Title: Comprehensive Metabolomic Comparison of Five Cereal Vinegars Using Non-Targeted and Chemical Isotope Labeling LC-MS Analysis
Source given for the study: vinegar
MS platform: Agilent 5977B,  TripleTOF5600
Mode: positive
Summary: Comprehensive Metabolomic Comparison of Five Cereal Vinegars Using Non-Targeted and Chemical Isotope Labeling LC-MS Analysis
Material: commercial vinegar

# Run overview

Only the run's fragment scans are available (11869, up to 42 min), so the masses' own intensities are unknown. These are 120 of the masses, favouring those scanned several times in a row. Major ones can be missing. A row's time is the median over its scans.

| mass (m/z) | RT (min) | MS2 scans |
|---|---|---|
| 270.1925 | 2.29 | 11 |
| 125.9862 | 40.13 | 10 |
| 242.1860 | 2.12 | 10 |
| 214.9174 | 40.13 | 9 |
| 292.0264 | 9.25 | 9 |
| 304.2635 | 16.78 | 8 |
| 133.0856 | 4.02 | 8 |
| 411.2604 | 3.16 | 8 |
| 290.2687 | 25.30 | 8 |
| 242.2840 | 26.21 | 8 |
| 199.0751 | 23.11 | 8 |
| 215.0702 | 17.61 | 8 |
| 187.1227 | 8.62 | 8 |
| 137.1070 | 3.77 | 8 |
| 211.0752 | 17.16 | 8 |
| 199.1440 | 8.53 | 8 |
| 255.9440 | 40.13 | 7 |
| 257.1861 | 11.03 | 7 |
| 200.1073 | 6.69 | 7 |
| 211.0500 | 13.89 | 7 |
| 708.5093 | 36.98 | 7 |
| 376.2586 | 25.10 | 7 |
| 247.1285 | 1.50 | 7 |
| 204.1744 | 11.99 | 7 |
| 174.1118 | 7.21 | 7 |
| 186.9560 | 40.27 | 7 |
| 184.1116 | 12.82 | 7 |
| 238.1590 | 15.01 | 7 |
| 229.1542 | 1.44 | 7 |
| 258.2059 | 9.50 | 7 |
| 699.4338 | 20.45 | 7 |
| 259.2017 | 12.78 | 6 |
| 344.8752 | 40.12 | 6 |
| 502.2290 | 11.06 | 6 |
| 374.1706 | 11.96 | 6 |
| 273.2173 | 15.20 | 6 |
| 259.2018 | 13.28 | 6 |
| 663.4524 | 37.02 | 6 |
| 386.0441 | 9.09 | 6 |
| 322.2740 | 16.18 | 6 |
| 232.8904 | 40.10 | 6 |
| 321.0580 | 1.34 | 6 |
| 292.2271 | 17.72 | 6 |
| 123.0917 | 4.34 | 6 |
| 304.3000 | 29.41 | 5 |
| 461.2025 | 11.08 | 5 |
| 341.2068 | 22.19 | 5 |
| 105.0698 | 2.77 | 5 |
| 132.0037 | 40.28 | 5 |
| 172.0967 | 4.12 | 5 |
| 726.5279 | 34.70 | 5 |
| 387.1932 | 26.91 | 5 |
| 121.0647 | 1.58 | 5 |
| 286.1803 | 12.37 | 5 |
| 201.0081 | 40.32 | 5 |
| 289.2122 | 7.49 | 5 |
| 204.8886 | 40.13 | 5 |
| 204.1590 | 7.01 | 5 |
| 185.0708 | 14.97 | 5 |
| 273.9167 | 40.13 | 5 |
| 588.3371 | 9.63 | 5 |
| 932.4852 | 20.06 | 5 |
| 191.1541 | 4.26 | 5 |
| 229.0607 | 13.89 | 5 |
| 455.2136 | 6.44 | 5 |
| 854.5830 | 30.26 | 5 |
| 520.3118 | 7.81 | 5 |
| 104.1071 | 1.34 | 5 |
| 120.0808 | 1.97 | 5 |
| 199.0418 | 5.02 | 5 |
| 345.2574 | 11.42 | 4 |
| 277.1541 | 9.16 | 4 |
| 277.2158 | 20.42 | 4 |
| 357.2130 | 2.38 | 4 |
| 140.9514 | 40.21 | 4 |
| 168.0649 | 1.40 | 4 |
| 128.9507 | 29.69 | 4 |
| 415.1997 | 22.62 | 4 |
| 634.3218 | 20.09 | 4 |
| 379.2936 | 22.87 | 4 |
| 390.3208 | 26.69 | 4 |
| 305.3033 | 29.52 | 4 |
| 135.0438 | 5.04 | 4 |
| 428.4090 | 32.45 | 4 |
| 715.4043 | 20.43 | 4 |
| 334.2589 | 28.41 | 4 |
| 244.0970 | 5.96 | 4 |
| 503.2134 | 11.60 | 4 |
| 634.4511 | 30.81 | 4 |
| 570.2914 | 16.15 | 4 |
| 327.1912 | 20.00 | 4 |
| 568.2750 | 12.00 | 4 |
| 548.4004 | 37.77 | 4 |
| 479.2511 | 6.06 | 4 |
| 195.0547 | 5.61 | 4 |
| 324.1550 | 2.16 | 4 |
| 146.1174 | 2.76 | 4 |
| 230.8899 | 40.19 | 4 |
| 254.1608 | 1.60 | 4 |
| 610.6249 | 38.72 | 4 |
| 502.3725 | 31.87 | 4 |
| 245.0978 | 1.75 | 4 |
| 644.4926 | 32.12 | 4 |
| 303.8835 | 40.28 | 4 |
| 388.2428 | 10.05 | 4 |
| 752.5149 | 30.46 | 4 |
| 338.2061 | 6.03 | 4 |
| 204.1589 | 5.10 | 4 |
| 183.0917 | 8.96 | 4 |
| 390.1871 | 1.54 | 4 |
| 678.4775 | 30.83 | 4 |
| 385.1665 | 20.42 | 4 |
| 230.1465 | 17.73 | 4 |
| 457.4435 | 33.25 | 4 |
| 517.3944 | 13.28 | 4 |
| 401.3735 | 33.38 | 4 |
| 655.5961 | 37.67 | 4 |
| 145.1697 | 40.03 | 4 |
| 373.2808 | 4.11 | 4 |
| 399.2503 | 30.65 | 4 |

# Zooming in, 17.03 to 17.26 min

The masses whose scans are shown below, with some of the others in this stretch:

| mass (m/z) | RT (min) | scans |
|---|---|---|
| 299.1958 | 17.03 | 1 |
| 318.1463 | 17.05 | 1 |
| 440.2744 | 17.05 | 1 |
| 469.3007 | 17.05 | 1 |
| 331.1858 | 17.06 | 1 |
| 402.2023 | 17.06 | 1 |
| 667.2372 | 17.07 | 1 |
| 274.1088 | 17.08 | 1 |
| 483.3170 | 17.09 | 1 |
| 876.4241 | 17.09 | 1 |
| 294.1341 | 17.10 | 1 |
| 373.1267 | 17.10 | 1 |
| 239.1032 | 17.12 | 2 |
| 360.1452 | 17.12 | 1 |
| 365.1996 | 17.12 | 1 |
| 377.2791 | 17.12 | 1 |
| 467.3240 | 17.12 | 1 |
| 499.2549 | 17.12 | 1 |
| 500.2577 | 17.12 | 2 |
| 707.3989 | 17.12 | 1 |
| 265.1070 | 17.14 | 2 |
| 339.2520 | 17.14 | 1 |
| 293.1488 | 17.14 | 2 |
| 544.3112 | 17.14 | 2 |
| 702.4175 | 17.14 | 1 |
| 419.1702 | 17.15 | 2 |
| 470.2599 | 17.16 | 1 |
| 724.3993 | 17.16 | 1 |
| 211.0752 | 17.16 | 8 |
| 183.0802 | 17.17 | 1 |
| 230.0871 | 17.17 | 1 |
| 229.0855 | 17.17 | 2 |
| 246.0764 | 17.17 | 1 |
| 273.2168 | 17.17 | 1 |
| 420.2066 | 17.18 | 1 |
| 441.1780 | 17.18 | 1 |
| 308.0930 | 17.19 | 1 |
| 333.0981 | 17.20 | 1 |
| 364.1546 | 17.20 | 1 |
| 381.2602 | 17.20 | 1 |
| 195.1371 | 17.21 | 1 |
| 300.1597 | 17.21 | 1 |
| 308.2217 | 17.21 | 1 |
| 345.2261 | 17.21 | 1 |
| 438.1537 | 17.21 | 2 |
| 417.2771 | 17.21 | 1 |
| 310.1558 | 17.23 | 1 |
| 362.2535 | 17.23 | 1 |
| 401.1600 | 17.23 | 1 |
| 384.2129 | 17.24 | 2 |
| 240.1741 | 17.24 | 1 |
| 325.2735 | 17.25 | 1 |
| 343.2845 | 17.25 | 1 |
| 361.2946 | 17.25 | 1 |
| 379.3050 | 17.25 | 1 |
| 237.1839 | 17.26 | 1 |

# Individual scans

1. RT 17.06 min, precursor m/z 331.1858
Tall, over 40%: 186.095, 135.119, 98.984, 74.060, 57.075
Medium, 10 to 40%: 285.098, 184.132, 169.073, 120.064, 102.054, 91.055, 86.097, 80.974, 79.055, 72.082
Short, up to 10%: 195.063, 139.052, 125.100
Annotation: Low-mass fragments fit 102.054 C4H8NO2+, 91.055 C7H7+, 86.097 C5H12N+, 79.055 C6H7+, 74.060 C3H8NO+, 72.082 C4H10N+.

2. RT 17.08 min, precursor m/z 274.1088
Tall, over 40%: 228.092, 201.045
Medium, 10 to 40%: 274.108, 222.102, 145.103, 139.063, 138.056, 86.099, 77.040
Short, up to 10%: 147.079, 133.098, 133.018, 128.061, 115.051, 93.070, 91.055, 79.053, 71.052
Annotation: Low-mass fragments fit 93.070 C7H9+, 91.055 C7H7+.

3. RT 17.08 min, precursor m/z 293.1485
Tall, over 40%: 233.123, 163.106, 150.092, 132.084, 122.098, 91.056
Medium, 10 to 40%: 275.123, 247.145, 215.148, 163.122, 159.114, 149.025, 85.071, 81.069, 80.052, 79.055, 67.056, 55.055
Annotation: Precursor loses CH2O2 to 247.145. Low-mass fragments fit 150.092 C9H12NO+, 122.098 C8H12N+, 79.055 C6H7+, 55.055 C4H7+.

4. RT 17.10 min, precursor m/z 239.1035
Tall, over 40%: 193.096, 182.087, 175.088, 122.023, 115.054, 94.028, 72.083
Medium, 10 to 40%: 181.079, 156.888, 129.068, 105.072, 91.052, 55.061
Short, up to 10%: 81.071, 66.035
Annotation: Ion formula probably C11H15N2O4+.
Annotated peaks:
- m/z 66.035 C4H4N+
- m/z 94.028 C5H4NO+
- m/z 115.054 C9H7+
- m/z 122.023 C6H4NO2+
- m/z 175.088 C10H11N2O+ (loss of CH2O2 + H2O)
- m/z 193.096 C10H13N2O2+ (loss of CH2O2)

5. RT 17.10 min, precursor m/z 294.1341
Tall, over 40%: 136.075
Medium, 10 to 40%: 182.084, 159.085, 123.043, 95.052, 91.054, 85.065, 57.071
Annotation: Ion formula probably C15H20NO5+. Another ion of the same compound would help confirm this.
Annotated peaks:
- m/z 85.065 C5H9O+
- m/z 91.054 C7H7+
- m/z 136.075 C8H10NO+

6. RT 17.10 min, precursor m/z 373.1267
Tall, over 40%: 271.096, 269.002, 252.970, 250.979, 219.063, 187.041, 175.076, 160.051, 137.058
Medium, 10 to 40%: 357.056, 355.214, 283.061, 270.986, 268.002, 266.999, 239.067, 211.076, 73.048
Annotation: Ion formula probably C20H21O7+. Some main peaks are unassigned, so the spectrum may be mixed.

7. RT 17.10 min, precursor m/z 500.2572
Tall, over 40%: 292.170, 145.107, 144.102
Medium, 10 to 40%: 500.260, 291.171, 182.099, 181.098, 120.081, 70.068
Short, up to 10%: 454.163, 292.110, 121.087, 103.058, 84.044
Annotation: C26H35N4O6+; most likely C26H34N4O6 as [M+H]+. No structure assigned. What was isolated is the M+1 isotope of that ion.

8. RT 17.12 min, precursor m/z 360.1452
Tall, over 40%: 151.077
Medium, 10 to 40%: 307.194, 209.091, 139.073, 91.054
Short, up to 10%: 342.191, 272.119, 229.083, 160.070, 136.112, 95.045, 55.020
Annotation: Low-mass fragments fit 136.112 C9H14N+, 91.054 C7H7+.

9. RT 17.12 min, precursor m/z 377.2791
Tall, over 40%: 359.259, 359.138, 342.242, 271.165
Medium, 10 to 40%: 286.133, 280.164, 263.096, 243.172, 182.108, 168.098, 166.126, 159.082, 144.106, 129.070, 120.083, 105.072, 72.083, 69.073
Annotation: Ion formula probably C22H37N2O3+. Some main peaks are unassigned, so the spectrum may be mixed.

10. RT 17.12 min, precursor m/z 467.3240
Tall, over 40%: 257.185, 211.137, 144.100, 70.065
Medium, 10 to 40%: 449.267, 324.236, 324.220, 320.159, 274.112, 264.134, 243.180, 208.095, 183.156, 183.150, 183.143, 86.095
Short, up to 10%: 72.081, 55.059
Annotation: Low-mass fragments fit 86.095 C5H12N+, 72.081 C4H10N+, 70.065 C4H8N+.

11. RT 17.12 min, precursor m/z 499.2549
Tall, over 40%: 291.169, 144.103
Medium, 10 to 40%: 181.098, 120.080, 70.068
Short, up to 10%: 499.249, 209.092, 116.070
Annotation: C26H35N4O6+; most likely C26H34N4O6 as [M+H]+. No structure assigned.
Chance of each structure for C26H34N4O6 [M+H]+:
- CCOC(=O)C1CCCN1C(=O)C(Cc1ccccc1)NC(=O)C1CCCN1C(=O)C1CCC(=O)N1 (in silico): 13%
- not listed: 87%
Annotated peaks:
- m/z 116.070 C5H10NO2+
- m/z 120.080 C8H10N+
- m/z 144.103 C7H14NO2+
- m/z 181.098 C9H13N2O2+
- m/z 209.092 C10H13N2O3+
- m/z 291.169 C16H23N2O3+

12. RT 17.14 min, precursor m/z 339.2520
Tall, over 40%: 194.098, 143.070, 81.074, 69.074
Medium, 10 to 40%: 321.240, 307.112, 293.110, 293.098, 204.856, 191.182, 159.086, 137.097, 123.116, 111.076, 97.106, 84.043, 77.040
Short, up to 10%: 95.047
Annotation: Ion formula probably C20H35O4+.

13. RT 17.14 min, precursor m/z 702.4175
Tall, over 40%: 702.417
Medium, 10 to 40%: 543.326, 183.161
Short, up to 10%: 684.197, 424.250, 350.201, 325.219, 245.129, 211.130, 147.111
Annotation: Unassigned.

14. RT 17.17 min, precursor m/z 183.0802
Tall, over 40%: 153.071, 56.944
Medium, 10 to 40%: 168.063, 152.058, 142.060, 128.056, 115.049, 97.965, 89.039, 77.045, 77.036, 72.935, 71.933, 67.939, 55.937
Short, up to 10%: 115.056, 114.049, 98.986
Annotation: Ion formula probably C13H11O+. Some main peaks are unassigned, so the spectrum may be mixed.

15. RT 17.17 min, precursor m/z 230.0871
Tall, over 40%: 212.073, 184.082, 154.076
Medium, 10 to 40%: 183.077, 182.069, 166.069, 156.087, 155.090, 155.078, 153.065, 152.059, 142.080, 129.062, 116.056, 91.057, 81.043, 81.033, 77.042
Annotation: Ion formula probably C14H13O3+. What was isolated is the M+1 isotope of that ion.

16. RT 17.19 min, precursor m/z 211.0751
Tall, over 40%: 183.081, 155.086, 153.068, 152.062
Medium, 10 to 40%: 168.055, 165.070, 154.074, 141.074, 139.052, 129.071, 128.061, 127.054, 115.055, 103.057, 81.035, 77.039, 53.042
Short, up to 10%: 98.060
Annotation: The ion is C14H11O2+.
Annotated peaks:
- m/z 77.039 C6H5+
- m/z 115.055 C9H7+ (loss of C5H4O2)
- m/z 127.054 C10H7+ (loss of C4H4O2)
- m/z 129.071 C10H9+ (loss of C4H2O2)
- m/z 155.086 C12H11+ (loss of C2O2)
- m/z 165.070 C13H9+ (loss of CH2O2)
- m/z 183.081 C13H11O+ (loss of CO)

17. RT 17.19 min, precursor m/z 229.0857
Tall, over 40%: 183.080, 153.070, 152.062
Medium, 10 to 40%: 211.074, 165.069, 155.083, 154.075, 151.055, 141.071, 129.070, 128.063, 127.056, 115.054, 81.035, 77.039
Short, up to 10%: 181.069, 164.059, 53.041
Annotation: C14H13O3+; most likely C14H12O3 as [M+H]+. No structure assigned.
Annotated peaks:
- m/z 77.039 C6H5+
- m/z 115.054 C9H7+
- m/z 129.070 C10H9+
- m/z 151.055 C12H7+ (loss of C2H6O3)
- m/z 153.070 C12H9+ (loss of C2H4O3)
- m/z 183.080 C13H11O+ (loss of CH2O2)

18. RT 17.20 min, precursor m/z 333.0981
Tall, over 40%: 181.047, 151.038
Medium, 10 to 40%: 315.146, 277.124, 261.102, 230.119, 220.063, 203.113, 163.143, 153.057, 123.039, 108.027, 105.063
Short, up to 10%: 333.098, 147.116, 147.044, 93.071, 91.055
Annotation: Low-mass fragments fit 91.055 C7H7+.

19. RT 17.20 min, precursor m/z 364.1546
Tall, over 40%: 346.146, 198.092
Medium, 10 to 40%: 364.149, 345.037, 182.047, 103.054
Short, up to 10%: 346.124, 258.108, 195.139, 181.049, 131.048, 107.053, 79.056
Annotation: Precursor loses H2O to 346.146. Low-mass fragments fit 103.054 C8H7+.

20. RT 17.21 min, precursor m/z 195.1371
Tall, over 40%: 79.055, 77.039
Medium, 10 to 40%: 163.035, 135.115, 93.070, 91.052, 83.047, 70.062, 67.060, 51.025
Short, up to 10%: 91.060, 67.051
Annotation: Ion formula probably C12H19O2+. This spectrum alone may not be enough to confirm it.
Annotated peaks:
- m/z 77.039 C6H5+
- m/z 79.055 C6H7+
- m/z 93.070 C7H9+

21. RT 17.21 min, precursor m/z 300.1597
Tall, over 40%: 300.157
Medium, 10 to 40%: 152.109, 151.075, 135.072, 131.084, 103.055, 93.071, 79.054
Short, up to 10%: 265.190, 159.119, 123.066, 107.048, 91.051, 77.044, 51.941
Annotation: Ion formula probably C18H22NO3+.

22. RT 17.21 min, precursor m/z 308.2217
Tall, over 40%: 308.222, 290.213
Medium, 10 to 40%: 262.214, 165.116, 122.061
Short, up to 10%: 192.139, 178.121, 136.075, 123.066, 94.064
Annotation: C18H30NO3+; most likely C18H29NO3 as [M+H]+. No structure assigned.
Chance of each structure for C18H29NO3 [M+H]+:
- 1-hydroxy-12-(5-hydroxy-6-methylpyridin-2-yl)dodecan-6-one, Cc1nc(CCCCCCC(=O)CCCCCO)ccc1O: 7%
- CCCCCc1nc(CCCCCCCC(=O)O)ccc1O (in silico): 6%
- not listed: 87%
Annotated peaks:
- m/z 94.064 C6H8N+
- m/z 122.061 C7H8NO+
- m/z 136.075 C8H10NO+
- m/z 192.139 C12H18NO+
- m/z 290.213 C18H28NO2+ (loss of H2O)
- m/z 308.222 C18H30NO3+ (precursor)

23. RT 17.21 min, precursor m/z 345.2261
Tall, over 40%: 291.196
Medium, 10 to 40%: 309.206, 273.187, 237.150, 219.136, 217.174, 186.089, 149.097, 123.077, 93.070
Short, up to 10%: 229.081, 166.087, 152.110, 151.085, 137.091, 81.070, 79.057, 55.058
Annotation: C18H33O6+; most likely C18H32O6 as [M+H]+. No structure assigned.
Chance of each structure for C18H32O6 [M+H]+:
- delta14-10-PhytoF, CCC(O)C=CC1OC(C(O)CCCCCCCC(=O)O)CC1O: 13%
- delta10-13-PhytoF, CCC1OC(C(O)C=CC(O)CCCCCCCC(=O)O)CC1O: 10%
- FA 18:2+4O, CCC(O)C1CC(O)C(C=CC(O)CCCCCCCC(=O)O)O1: 10%
- not listed: 67%
Annotated peaks:
- m/z 81.070 C6H9+
- m/z 93.070 C7H9+
- m/z 149.097 C10H13O+
- m/z 273.187 C18H25O2+
- m/z 291.196 C18H27O3+ (loss of 3 H2O)
- m/z 309.206 C18H29O4+ (loss of 2 H2O)

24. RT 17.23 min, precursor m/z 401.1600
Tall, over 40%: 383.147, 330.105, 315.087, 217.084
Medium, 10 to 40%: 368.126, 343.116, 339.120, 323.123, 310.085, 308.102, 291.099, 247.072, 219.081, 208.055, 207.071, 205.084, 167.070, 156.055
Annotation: Ion formula probably C22H25O7+.

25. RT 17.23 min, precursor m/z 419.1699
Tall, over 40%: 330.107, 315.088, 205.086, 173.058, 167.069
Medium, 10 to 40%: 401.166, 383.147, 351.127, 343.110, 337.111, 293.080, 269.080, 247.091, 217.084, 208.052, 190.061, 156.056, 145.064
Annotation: Likely syringaresinol, COc1cc(C2OCC3C(c4cc(OC)c(O)c(OC)c4)OCC23)cc(OC)c1O or a close isomer (C22H26O8, [M+H]+).
Chance of each structure for C22H26O8 [M+H]+:
- syringaresinol, COc1cc(C2OCC3C(c4cc(OC)c(O)c(OC)c4)OCC23)cc(OC)c1O: 32%
- not listed: 68%
Annotated peaks:
- m/z 167.069 C9H11O3+
- m/z 205.086 C12H13O3+
- m/z 217.084 C13H13O3+
- m/z 269.080 C16H13O4+
- m/z 315.088 C17H15O6+
- m/z 383.147 C22H23O6+ (loss of 2 H2O)

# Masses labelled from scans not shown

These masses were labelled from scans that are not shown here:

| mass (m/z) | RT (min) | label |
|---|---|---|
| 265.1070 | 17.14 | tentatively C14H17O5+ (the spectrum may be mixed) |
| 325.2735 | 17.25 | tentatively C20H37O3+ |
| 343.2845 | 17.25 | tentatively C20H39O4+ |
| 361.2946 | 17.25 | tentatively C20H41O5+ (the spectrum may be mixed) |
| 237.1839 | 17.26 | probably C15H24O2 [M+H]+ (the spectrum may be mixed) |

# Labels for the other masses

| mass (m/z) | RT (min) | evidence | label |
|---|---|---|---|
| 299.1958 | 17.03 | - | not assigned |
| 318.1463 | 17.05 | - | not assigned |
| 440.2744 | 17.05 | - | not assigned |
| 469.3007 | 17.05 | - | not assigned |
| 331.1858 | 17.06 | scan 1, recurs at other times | not assigned (perhaps background, or a peak's tail) |
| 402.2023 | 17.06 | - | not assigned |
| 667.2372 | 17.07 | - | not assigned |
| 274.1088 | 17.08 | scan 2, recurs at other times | not assigned (perhaps background, or a peak's tail) |
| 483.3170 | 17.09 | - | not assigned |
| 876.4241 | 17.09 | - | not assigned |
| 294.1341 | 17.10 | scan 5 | tentatively C15H20NO5+ |
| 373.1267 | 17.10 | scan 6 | tentatively C20H21O7+ (the spectrum may be mixed) |
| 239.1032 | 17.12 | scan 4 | tentatively C11H15N2O4+ |
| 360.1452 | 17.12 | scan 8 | not assigned |
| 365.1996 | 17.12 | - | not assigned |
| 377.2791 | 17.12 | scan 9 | tentatively C22H37N2O3+ (the spectrum may be mixed) |
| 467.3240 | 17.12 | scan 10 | not assigned |
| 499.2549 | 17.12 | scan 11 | probably C26H34N4O6 [M+H]+ |
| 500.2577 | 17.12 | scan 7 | perhaps an isotope peak of C26H35N4O6+ |
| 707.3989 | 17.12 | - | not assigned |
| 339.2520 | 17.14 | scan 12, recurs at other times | tentatively C20H35O4+ (perhaps background, or a peak's tail) |
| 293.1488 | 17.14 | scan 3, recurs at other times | not assigned (perhaps background, or a peak's tail) |
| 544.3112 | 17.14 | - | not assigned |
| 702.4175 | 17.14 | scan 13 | not assigned |
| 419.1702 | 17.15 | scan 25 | likely syringaresinol or an isomer, C22H26O8 [M+H]+ |
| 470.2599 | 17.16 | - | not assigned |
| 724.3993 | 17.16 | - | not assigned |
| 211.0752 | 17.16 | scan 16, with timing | probably [M+H-H2O]+ of the molecule that gives 229.0855 (C14H12O3) |
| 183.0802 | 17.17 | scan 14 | tentatively C13H11O+ (the spectrum may be mixed) |
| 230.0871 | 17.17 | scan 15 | perhaps an isotope peak of C14H13O3+ |
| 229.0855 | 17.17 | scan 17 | probably C14H12O3 [M+H]+ |
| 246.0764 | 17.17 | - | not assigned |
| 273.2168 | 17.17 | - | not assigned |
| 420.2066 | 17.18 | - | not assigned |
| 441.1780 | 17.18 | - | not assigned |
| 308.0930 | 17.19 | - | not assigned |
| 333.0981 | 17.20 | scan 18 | not assigned |
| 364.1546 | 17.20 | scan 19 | not assigned |
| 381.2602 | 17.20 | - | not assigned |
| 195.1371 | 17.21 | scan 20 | tentatively C12H19O2+ |
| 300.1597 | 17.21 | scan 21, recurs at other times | tentatively C18H22NO3+ (perhaps background, or a peak's tail) |
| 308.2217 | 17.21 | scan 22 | probably C18H29NO3 [M+H]+ |
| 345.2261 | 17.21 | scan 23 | probably C18H32O6 [M+H]+ |
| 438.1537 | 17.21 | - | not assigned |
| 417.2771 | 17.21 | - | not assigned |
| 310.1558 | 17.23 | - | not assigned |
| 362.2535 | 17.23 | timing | probably [M+NH4]+ of the molecule that gives 345.2261 (C18H32O6) |
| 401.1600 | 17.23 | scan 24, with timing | probably [M+H-H2O]+ of the molecule that gives 419.1702 (likely syringaresinol or an isomer) |
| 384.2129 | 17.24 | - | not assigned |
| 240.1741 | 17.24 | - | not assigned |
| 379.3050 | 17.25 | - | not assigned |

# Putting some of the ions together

- At 17.15 min, 2 masses probably come from one molecule, likely syringaresinol or an isomer (C22H26O8): 419.1702 [M+H]+ and 401.1600 [M+H-H2O]+.
- At 17.17 min, 2 masses probably come from one molecule, C14H12O3: 229.0855 [M+H]+ and 211.0752 [M+H-H2O]+.
- At 17.21 min, 2 masses probably come from one molecule, C18H32O6: 345.2261 [M+H]+ and 362.2535 [M+NH4]+.